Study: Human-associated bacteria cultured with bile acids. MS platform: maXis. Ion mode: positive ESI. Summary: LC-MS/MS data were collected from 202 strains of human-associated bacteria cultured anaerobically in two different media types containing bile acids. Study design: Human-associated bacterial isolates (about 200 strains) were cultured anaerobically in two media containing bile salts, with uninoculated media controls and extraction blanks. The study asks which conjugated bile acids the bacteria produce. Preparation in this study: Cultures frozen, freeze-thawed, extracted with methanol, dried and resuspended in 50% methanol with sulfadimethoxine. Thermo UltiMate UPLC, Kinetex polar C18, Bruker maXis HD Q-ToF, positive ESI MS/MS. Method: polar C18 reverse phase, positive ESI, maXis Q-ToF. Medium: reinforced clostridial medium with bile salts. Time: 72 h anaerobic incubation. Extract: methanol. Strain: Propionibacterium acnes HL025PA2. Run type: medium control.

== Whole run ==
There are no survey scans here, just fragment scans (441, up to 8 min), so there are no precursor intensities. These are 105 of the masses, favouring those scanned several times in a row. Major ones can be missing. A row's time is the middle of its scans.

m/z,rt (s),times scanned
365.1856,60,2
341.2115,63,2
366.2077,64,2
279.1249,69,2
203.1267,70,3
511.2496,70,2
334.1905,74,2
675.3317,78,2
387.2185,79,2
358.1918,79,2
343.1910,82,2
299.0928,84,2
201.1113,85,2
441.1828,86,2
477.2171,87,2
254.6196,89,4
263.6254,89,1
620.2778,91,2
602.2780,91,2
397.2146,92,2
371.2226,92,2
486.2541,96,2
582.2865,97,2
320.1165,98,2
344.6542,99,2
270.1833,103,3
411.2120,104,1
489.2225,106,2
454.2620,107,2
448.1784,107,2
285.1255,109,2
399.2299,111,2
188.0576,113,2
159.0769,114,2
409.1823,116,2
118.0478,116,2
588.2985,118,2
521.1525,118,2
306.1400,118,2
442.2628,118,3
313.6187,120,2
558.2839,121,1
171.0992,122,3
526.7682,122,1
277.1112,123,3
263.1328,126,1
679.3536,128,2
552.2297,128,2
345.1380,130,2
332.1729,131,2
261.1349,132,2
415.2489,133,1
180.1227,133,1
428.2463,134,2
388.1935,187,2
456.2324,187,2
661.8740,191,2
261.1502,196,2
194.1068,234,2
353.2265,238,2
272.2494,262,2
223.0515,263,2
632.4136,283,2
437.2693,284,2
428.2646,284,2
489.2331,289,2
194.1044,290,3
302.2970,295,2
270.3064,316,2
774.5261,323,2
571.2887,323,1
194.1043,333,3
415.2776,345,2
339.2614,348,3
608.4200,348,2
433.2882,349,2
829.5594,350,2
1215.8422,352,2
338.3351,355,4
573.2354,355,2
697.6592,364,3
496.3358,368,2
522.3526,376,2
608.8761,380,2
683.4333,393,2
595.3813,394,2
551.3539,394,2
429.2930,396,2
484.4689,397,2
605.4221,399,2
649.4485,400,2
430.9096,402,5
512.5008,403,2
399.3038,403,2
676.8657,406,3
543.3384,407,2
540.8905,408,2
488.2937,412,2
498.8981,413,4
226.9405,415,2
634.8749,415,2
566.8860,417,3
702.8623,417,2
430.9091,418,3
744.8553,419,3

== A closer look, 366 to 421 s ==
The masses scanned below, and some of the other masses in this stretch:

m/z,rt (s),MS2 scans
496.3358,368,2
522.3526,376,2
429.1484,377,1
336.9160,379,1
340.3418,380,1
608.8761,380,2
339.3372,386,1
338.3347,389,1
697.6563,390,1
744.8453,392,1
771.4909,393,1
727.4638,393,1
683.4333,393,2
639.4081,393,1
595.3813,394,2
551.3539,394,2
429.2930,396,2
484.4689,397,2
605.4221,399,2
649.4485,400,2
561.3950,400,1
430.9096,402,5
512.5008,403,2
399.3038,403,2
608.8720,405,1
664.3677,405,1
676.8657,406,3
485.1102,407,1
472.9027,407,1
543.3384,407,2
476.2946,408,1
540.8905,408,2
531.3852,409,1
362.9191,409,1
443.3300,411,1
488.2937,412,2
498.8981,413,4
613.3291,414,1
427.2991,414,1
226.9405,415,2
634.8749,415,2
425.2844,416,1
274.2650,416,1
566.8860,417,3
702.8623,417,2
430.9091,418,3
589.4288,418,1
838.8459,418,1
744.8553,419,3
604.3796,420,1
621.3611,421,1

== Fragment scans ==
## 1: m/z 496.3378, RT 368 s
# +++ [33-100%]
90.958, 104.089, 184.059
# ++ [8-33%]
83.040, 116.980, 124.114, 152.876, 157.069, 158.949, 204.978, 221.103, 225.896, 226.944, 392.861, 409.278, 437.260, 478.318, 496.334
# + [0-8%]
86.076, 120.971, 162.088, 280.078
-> Best ion formula, uncertain: C24H51NO7P+. A better scan would help confirm this.

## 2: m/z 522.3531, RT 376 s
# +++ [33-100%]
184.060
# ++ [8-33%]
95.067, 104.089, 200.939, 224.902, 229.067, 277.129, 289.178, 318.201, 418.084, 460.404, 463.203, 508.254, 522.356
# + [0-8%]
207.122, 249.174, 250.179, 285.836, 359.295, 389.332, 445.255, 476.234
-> Best ion formula, uncertain: C26H53NO7P+. A better scan would help confirm this. Confidence 0.57.
Assigned peaks: 522.356 C26H53NO7P+ (precursor); 359.295 C24H39O2+; 250.179 C15H24NO2+; 184.060 C8H10NO4+

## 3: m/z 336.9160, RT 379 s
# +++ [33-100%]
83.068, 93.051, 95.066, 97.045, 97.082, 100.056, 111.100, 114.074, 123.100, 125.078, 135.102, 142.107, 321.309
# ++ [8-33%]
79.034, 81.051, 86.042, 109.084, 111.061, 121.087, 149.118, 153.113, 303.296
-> By mass alone: 135.102 C6H15O3+, 121.087 C5H13O3+.

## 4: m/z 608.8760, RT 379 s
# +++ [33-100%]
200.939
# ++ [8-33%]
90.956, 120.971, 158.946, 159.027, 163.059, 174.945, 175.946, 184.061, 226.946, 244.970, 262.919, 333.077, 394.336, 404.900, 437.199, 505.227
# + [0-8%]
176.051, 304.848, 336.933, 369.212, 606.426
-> Reads as inorganic or metal-containing ion. A better scan would help confirm this. Confidence 0.78.

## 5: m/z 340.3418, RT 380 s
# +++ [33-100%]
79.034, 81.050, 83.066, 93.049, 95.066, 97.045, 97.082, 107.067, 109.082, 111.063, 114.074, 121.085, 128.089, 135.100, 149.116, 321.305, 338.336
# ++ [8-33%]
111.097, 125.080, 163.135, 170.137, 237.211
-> By mass alone: 121.085 C5H13O3+.

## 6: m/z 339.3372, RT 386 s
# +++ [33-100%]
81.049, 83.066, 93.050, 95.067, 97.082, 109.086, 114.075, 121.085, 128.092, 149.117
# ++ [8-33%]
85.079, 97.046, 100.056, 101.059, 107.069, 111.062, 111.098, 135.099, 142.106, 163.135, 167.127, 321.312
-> Composition C21H43N2O+; not identified further. A better scan would help confirm this. Some main peaks are unassigned, so the spectrum may be mixed.

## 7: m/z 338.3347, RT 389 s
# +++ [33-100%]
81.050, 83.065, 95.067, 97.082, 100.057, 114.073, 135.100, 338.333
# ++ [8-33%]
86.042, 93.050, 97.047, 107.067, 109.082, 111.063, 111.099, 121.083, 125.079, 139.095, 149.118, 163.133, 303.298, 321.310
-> Losses from the precursor: H2O + NH3 to 303.298.

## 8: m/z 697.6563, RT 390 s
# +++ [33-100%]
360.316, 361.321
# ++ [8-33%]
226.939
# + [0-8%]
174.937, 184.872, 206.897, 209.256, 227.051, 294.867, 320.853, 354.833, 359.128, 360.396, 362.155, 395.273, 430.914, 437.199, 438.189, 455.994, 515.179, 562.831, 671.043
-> Best ion formula, uncertain: C44H86N2NaO2+. A better scan would help confirm this.

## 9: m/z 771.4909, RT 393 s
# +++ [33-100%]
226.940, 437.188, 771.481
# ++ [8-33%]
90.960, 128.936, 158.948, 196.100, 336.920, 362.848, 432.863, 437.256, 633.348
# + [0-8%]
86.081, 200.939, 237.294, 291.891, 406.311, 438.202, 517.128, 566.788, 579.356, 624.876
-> Best ion formula, uncertain: C40H72N2O10P+. A better scan would help confirm this. Some main peaks are unassigned, so the spectrum may be mixed.

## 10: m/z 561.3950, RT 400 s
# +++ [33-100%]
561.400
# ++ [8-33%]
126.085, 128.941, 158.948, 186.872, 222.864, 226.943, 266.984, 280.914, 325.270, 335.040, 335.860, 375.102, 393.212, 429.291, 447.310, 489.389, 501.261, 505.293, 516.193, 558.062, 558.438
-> Best ion formula, uncertain: C28H58NaO9+. A better scan would help confirm this.

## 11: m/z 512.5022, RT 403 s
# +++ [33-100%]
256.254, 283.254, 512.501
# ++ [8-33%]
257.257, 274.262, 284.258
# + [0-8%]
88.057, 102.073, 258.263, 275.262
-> Composition C32H66NO3+; not identified further. A better scan would help confirm this. Some main peaks are unassigned, so the spectrum may be mixed.

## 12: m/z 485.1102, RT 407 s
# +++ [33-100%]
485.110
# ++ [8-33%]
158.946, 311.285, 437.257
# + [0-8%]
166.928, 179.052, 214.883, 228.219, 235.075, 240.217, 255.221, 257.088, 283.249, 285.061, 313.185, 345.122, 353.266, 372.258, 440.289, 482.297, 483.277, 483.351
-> Best ion formula, uncertain: C23H21F3N2NaO3S+. This ion alone may not settle the call.

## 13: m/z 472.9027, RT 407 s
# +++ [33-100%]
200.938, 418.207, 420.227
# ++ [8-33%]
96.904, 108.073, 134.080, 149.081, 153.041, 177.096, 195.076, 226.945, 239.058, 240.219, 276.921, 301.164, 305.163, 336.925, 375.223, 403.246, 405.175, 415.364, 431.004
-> Reads as inorganic or metal-containing ion. A better scan would help confirm this. Confidence 0.62.

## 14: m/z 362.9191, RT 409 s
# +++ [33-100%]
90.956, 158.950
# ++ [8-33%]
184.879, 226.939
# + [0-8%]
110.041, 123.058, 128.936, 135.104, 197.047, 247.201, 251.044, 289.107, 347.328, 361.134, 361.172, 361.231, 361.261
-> Reads as inorganic or metal-containing ion. A better scan would help confirm this. Confidence 0.71.

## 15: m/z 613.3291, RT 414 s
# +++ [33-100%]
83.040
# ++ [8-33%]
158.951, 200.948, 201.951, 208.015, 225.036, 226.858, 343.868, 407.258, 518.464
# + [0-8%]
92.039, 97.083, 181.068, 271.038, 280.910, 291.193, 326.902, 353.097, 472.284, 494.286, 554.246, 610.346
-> Best ion formula, uncertain: C34H37N12+. A better scan would help confirm this. Some main peaks are unassigned, so the spectrum may be mixed.

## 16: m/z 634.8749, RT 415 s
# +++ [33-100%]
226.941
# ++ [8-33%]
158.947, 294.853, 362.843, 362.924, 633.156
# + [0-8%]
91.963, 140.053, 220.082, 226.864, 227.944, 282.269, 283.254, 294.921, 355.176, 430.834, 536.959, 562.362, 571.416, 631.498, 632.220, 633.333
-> Reads as salt cluster ion. A better scan would help confirm this. Confidence 0.77.

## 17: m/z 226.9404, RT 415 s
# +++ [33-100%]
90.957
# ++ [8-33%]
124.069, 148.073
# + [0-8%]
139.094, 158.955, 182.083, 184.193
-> Reads as inorganic or metal-containing ion. Confidence 0.80.

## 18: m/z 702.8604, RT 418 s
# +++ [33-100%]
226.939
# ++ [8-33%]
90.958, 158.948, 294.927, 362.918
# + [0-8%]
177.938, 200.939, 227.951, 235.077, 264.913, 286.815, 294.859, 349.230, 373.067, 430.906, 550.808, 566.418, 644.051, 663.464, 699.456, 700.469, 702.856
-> Reads as salt cluster ion. A better scan would help confirm this. Confidence 0.83.

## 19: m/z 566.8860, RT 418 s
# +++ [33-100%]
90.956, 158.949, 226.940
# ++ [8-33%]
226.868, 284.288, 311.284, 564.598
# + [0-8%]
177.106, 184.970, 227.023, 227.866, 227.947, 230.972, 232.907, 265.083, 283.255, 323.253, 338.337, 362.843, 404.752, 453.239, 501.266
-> Reads as salt cluster ion. Confidence 0.80.

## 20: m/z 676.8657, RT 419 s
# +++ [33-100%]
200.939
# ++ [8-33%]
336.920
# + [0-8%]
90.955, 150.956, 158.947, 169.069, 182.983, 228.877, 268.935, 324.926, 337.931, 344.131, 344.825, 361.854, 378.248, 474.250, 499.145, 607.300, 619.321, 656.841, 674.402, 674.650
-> Reads as inorganic or metal-containing ion. Confidence 0.65.

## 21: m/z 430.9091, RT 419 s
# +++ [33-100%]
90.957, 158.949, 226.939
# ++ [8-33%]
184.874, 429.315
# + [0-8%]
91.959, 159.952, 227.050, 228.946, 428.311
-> Reads as inorganic or metal-containing ion. Confidence 0.80.

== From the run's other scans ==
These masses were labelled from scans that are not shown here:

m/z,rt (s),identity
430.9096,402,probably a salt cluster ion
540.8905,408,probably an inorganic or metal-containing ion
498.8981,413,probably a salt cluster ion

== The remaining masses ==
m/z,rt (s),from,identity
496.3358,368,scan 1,tentatively C24H51NO7P+
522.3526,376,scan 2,tentatively C26H53NO7P+
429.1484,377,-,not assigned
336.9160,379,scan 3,not assigned
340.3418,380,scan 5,not assigned
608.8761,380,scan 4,probably an inorganic or metal-containing ion
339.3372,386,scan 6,probably C21H43N2O+ (the spectrum may be mixed)
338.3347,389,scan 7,not assigned
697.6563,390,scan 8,tentatively C44H86N2NaO2+
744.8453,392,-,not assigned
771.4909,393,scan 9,tentatively C40H72N2O10P+ (the spectrum may be mixed)
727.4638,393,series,"probably an ethoxylated polymer, in a series 44.026 Da apart in neutral mass"
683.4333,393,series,"probably an ethoxylated polymer, in a series 44.026 Da apart in neutral mass"
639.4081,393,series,"probably an ethoxylated polymer, in a series 44.026 Da apart in neutral mass"
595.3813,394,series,"probably an ethoxylated polymer, in a series 44.026 Da apart in neutral mass"
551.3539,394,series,"probably an ethoxylated polymer, in a series 44.026 Da apart in neutral mass"
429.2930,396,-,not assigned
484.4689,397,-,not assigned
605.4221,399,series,"probably an ethoxylated polymer, in a series 44.026 Da apart in neutral mass"
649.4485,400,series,"probably an ethoxylated polymer, in a series 44.026 Da apart in neutral mass"
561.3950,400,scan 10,"tentatively C28H58NaO9+, in a PEG-type series, so probably a contaminant"
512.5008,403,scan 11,probably C32H66NO3+ (the spectrum may be mixed)
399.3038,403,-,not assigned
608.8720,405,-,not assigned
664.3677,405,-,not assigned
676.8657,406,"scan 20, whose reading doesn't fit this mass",not assigned
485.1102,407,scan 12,tentatively C23H21F3N2NaO3S+
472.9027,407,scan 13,probably an inorganic or metal-containing ion
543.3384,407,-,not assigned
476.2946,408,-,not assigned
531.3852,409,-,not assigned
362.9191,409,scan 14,probably an inorganic or metal-containing ion
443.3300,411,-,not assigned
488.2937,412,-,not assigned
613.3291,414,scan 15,tentatively C34H37N12+ (the spectrum may be mixed)
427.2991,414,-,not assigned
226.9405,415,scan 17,probably an inorganic or metal-containing ion
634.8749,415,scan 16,probably a salt cluster ion
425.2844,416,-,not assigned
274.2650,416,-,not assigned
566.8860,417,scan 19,probably a salt cluster ion
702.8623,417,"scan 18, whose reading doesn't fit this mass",not assigned
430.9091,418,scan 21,probably an inorganic or metal-containing ion
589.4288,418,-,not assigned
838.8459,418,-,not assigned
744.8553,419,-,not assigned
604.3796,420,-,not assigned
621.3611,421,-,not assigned